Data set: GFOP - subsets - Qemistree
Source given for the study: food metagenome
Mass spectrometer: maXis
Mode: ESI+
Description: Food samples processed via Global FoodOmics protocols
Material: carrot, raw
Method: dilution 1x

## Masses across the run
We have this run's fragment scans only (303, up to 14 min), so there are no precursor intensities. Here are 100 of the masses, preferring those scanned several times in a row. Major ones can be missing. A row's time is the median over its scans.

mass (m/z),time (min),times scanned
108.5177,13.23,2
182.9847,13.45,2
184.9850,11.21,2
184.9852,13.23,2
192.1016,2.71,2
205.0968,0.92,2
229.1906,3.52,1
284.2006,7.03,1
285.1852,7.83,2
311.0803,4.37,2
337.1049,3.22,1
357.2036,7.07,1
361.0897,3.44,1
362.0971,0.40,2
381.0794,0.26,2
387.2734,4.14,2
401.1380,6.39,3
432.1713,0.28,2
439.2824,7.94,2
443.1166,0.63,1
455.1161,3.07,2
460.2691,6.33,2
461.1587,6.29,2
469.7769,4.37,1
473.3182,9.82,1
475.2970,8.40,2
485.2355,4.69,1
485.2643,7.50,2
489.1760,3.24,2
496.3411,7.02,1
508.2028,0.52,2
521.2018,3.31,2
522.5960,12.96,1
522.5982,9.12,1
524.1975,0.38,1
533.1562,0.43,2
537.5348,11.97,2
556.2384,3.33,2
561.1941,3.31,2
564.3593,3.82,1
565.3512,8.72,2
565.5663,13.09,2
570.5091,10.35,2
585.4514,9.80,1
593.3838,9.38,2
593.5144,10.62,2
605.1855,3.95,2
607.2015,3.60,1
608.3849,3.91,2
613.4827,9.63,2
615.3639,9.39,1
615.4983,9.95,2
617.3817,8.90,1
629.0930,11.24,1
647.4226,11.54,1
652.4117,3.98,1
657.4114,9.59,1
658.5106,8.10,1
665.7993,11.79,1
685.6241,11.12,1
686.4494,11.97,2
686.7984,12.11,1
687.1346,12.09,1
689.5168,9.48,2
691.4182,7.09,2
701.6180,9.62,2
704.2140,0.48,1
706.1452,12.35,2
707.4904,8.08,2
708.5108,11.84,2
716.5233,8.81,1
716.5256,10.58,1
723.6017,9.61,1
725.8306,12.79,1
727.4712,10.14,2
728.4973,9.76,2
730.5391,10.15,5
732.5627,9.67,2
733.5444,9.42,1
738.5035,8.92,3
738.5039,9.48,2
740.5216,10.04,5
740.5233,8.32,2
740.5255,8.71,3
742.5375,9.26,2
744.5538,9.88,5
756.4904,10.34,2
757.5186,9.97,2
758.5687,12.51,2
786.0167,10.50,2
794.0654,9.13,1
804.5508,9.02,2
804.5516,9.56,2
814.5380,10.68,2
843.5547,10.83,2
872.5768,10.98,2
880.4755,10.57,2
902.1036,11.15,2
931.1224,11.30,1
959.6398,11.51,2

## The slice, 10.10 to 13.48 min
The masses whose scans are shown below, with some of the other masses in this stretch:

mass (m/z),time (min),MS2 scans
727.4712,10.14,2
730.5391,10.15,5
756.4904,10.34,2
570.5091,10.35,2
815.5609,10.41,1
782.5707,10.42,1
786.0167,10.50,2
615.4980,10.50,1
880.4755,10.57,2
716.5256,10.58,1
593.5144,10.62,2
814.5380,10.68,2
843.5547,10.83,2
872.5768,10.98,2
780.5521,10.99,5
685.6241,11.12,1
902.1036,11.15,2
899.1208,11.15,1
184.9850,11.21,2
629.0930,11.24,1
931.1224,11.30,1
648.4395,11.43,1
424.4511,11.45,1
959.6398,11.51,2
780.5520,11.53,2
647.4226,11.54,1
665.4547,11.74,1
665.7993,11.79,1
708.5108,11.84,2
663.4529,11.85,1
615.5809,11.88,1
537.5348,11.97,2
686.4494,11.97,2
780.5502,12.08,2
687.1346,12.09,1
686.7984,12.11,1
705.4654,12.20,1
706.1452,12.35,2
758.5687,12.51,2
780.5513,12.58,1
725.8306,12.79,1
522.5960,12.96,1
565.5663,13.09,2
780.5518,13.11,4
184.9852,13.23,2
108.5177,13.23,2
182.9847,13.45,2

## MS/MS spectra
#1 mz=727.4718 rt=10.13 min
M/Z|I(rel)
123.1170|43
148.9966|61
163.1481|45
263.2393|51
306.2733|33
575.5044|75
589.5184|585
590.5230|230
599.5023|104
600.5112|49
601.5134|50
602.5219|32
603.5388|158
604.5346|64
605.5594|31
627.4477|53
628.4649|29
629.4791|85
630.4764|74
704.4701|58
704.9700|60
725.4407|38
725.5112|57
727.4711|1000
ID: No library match. No formula scored well. Low-mass fragments fit 163.1481 C12H19+, 123.1170 C9H15+.

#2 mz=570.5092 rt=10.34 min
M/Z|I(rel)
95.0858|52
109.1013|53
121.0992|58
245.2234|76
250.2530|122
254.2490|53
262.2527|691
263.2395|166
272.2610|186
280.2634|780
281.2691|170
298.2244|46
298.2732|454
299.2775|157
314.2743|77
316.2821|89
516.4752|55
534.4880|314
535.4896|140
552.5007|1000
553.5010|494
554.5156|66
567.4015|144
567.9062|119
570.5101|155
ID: Best ion formula, uncertain: C34H68NO5+. This spectrum alone may not be enough to confirm it.

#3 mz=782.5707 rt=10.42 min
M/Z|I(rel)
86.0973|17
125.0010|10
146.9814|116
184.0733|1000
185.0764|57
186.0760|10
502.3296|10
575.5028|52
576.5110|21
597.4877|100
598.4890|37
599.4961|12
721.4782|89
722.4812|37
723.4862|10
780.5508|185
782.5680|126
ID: Best ion formula, uncertain: C44H81NO8P+. Class: Glycerophospholipids.
Assigned peaks: 782.5680 C44H81NO8P+ (precursor); 597.4877 C39H65O4+; 575.5028 C37H67O4+; 184.0733 C5H15NO4P+

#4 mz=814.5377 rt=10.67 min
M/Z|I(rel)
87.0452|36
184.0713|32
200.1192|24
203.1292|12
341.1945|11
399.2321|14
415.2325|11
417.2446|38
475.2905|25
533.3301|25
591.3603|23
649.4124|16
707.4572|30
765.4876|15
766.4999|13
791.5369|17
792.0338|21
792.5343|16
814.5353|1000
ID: Composition C47H77NO8P+; not identified further. A better scan would help confirm this.

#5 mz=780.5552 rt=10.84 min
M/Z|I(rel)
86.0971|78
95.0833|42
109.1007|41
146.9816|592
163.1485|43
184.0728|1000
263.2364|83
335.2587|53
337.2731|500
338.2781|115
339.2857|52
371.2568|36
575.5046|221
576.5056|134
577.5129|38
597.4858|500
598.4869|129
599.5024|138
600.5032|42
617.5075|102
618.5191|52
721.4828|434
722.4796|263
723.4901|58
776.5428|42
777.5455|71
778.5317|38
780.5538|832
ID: Best ion formula, uncertain: C42H80NNaO8P+. Class: Glycerophospholipids.
Assigned peaks: 780.5538 C42H80NNaO8P+ (precursor); 339.2857 C19H40NaO3+; 337.2731 C21H37O3+; 335.2587 C21H35O3+; 263.2364 C18H31O+; 163.1485 C12H19+; 146.9816 C2H5NaO4P+; 109.1007 C8H13+; 86.0971 C5H12N+

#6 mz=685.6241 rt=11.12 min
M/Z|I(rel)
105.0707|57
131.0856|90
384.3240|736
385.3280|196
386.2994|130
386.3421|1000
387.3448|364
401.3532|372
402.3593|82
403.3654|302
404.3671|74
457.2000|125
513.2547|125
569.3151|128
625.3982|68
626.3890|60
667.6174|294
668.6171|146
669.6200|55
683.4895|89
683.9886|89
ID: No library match. Ranked ion formulas (unconfirmed): C44H81N2O3+, score 0.64. If right, neutral C44H80N2O3, [M+H]+. Assuming C44H81N2O3+: fragment formulas: 401.3532 C26H45N2O+, 386.3421 C26H44NO+, 384.3240 C26H42NO+, 131.0856 C10H11+.

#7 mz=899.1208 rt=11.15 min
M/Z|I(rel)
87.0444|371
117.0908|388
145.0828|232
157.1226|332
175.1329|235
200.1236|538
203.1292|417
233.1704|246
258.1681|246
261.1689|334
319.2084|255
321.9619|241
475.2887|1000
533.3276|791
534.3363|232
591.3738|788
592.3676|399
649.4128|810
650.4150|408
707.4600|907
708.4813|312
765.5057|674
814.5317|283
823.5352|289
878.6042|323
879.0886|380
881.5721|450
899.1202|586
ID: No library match. No formula scored well. Low-mass fragments fit 157.1226 C9H17O2+, 117.0908 C6H13O2+, 87.0444 C4H7O2+.

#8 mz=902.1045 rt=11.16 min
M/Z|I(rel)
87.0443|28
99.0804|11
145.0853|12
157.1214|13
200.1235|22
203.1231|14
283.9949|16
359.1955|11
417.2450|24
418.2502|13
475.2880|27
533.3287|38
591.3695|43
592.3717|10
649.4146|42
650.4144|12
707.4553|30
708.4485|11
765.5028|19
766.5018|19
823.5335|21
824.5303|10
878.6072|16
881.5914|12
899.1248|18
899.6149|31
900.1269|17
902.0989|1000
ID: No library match. No formula scored well. Low-mass fragments fit 99.0804 C6H11O+, 87.0443 C4H7O2+.

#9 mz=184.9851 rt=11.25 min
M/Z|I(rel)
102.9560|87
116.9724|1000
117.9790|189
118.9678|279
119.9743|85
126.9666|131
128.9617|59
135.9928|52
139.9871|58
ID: Likely inorganic or metal-containing ion.

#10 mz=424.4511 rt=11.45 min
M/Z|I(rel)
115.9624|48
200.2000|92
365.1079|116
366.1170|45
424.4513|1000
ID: Best ion formula, uncertain: C28H58NO+.

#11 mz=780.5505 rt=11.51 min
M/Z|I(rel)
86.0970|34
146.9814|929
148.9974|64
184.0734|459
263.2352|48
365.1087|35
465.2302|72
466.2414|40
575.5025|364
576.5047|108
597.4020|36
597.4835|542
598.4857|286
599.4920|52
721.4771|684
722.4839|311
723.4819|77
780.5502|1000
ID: Tentatively the lipid PC 34:2 (C42H80NO8P, [M+Na]+).
Assigned peaks: 780.5502 C42H80NNaO8P+ (precursor); 722.4839 C39H72NaO8P+•; 721.4771 C39H71NaO8P+; 148.9974 C2H7NaO4P+; 146.9814 C2H5NaO4P+

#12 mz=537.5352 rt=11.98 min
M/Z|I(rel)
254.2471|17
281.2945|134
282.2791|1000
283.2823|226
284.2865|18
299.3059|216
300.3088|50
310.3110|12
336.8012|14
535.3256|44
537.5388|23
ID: Tentatively N-[2-(hexadecanoylamino)ethyl]hexadecanamide, CCCCCCCCCCCCCCCC(=O)NCCNC(=O)CCCCCCCCCCCCCCC or a related isomer (C34H68N2O2, [M+H]+). Class: Fatty Acyls.
Assigned peaks: 537.5388 C34H69N2O2+ (precursor); 299.3059 C18H39N2O+; 282.2791 C18H36NO+; 281.2945 C18H37N2+

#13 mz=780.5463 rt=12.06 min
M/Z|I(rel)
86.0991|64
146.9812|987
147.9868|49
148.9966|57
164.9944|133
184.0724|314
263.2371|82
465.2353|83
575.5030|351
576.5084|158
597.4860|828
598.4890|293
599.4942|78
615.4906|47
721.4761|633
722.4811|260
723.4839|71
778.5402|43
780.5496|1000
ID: Tentatively the lipid PC 34:2 (C42H80NO8P, [M+Na]+).
Assigned peaks: 780.5496 C42H80NNaO8P+ (precursor); 721.4761 C39H71NaO8P+; 615.4906 C39H68O3P+; 575.5030 C37H67O4+; 465.2353 C23H39NaO6P+; 263.2371 C18H31O+; 148.9966 C2H7NaO4P+; 146.9812 C2H5NaO4P+

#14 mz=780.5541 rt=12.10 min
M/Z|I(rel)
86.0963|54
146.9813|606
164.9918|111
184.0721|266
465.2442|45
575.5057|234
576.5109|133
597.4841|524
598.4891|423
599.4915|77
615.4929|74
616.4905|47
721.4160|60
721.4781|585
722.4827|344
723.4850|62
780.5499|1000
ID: Tentatively the lipid PC 34:2 (C42H80NO8P, [M+Na]+).
Assigned peaks: 780.5499 C42H80NNaO8P+ (precursor); 722.4827 C39H72NaO8P+•; 721.4781 C39H71NaO8P+; 615.4929 C37H68NaO5+; 575.5057 C40H65NO+•; 164.9918 C2H7NaO5P+; 146.9813 C2H5NaO4P+; 86.0963 C5H12N+

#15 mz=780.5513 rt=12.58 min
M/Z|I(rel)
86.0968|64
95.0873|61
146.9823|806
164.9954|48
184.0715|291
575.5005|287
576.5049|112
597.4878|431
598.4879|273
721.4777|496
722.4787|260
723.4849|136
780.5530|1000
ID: Tentatively the lipid PC 34:2 (C42H80NO8P, [M+Na]+).
Assigned peaks: 780.5530 C42H80NNaO8P+ (precursor); 721.4777 C39H71NaO8P+; 597.4878 C39H65O4+; 146.9823 C2H5NaO4P+; 86.0968 C5H12N+

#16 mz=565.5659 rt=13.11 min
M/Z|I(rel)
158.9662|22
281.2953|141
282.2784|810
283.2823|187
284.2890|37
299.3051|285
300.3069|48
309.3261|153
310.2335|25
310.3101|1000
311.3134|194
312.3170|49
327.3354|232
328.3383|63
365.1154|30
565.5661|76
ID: Tentatively N-[2-(hexadecanoylamino)ethyl]octadecanamide, CCCCCCCCCCCCCCCCCC(=O)NCCNC(=O)CCCCCCCCCCCCCCC or a related isomer (C36H72N2O2, [M+H]+). Class: Fatty Acyls.
Assigned peaks: 565.5661 C36H73N2O2+ (precursor); 327.3354 C20H43N2O+; 310.3101 C20H40NO+; 309.3261 C20H41N2+; 299.3051 C18H39N2O+; 282.2784 C18H36NO+; 281.2953 C18H37N2+

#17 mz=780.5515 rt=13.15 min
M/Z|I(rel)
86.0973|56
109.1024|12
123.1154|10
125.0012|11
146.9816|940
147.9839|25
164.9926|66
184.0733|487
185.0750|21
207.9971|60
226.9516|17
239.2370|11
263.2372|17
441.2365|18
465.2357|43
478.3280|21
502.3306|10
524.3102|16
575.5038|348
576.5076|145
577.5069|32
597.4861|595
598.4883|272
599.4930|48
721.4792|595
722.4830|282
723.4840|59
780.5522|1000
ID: Tentatively the lipid PC 34:2 (C42H80NO8P, [M+Na]+).
Assigned peaks: 780.5522 C42H80NNaO8P+ (precursor); 721.4792 C39H71NaO8P+; 575.5038 C37H67O4+; 465.2357 C23H39NaO6P+; 207.9971 C3H8NNaO6P+; 164.9926 C2H7NaO5P+; 146.9816 C2H5NaO4P+; 86.0973 C5H12N+

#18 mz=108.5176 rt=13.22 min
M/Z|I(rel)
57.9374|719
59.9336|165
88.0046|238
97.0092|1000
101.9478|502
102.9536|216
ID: Likely inorganic or metal-containing ion. A better scan would help confirm this.

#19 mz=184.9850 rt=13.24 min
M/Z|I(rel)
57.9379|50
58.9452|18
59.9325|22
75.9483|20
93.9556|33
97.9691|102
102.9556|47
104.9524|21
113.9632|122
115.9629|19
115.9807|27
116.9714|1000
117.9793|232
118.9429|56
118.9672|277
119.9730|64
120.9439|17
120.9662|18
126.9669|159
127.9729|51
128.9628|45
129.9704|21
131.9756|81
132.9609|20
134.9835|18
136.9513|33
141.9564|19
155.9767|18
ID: Likely inorganic or metal-containing ion.

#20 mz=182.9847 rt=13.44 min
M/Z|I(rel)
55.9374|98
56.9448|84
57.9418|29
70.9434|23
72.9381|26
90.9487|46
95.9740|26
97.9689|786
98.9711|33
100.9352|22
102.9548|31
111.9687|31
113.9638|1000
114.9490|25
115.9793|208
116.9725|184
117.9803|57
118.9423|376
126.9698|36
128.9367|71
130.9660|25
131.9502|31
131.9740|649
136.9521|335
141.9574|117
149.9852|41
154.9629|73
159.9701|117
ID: Likely inorganic or metal-containing ion.

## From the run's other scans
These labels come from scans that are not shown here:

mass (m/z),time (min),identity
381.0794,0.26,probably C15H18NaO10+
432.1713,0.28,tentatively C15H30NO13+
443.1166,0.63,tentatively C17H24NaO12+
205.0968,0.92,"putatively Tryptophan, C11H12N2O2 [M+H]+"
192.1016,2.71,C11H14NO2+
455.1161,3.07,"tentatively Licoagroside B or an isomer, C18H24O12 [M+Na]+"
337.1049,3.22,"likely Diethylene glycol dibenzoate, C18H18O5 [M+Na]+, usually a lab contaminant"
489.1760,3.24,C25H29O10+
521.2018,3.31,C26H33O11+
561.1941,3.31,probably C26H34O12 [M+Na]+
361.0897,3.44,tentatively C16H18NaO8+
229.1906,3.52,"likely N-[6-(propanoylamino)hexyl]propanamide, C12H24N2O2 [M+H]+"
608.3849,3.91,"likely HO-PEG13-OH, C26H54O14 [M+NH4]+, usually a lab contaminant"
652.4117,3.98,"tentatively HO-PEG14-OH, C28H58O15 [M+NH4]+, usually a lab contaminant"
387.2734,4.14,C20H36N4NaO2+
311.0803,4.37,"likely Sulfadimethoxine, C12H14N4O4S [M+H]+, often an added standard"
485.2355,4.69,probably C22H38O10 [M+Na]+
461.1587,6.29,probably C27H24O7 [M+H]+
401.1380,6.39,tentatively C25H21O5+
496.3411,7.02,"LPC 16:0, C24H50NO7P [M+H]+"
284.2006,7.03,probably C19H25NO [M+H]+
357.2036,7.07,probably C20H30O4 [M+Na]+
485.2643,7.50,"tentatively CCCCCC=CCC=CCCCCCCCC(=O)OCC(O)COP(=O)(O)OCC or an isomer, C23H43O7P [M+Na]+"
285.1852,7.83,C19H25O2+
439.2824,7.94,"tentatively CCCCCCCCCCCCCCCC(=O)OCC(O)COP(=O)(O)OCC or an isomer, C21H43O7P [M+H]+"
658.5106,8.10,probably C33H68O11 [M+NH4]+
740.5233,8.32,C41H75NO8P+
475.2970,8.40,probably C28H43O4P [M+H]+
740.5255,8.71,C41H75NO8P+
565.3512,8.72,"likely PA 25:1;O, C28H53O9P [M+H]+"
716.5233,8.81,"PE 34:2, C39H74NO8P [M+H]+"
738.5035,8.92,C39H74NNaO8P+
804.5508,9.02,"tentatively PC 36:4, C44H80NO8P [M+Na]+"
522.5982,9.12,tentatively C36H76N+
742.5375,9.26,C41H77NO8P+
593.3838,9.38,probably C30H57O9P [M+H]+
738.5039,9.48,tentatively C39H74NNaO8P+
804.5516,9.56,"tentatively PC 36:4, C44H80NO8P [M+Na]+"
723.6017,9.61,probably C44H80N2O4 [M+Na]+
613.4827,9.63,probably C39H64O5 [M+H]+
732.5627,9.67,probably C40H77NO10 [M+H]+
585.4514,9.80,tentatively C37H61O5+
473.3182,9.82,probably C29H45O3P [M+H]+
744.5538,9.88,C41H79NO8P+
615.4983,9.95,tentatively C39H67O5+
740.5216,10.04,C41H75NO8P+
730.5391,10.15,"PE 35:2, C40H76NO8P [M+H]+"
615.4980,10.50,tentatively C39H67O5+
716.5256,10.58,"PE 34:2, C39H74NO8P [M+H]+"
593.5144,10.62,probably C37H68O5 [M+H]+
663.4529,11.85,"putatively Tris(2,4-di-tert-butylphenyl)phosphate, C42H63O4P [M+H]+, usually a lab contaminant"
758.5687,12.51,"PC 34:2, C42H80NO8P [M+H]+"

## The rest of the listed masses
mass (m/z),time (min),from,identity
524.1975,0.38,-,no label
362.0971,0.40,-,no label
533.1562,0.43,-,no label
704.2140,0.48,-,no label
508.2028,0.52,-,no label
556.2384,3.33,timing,probably [M+NH4]+ of the molecule that gives 561.1941 (C26H34O12)
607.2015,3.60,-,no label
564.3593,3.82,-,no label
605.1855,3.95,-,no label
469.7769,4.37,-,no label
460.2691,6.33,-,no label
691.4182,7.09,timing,probably [2M+Na]+ of the molecule that gives 357.2036 (C20H30O4)
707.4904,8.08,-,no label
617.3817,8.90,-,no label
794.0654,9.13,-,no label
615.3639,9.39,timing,probably [M+Na]+ of the molecule that gives 593.3838 (C30H57O9P)
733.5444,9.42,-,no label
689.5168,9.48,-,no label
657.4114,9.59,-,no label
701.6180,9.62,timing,probably [M+H]+ of the molecule that gives 723.6017 (C44H80N2O4)
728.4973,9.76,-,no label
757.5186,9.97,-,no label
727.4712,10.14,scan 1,no label
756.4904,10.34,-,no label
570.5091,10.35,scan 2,tentatively C34H68NO5+
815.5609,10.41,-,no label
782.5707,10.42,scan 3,tentatively C44H81NO8P+
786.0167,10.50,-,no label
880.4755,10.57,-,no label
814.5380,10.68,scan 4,probably C47H77NO8P+
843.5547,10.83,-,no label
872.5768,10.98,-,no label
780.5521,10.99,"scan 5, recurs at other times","tentatively C42H80NNaO8P+ (perhaps background, or a peak's tail)"
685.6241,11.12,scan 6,no label
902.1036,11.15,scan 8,no label
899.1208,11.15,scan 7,no label
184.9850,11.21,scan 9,probably an inorganic or metal-containing ion
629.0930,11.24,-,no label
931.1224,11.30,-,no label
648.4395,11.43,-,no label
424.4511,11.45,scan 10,tentatively C28H58NO+
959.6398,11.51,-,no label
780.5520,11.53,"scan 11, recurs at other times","tentatively PC 34:2, C42H80NO8P [M+Na]+ (perhaps background, or a peak's tail)"
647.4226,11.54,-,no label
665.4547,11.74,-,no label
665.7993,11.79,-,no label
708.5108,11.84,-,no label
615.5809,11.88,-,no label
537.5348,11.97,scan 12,"tentatively N-[2-(hexadecanoylamino)ethyl]hexadecanamide or an isomer, C34H68N2O2 [M+H]+, usually a lab contaminant"
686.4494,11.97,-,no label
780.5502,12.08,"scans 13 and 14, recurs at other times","tentatively PC 34:2, C42H80NO8P [M+Na]+ (perhaps background, or a peak's tail)"
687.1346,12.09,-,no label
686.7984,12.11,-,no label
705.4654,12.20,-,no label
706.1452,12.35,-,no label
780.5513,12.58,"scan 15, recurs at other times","tentatively PC 34:2, C42H80NO8P [M+Na]+ (perhaps background, or a peak's tail)"
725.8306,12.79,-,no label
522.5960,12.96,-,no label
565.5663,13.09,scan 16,"tentatively N-[2-(hexadecanoylamino)ethyl]octadecanamide or an isomer, C36H72N2O2 [M+H]+, usually a lab contaminant"
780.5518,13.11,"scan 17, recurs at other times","tentatively PC 34:2, C42H80NO8P [M+Na]+ (perhaps background, or a peak's tail)"
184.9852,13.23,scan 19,probably an inorganic or metal-containing ion
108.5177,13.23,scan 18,probably an inorganic or metal-containing ion
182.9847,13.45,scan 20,probably an inorganic or metal-containing ion

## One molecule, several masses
- At 3.31 min, 2 masses probably come from one molecule, C26H34O12: 561.1941 [M+Na]+ and 556.2384 [M+NH4]+.
- At 7.07 min, 2 masses probably come from one molecule, C20H30O4: 357.2036 [M+Na]+ and 691.4182 [2M+Na]+.
- At 9.38 min, 2 masses probably come from one molecule, C30H57O9P: 593.3838 [M+H]+ and 615.3639 [M+Na]+.
- At 9.61 min, 2 masses probably come from one molecule, C44H80N2O4: 723.6017 [M+Na]+ and 701.6180 [M+H]+.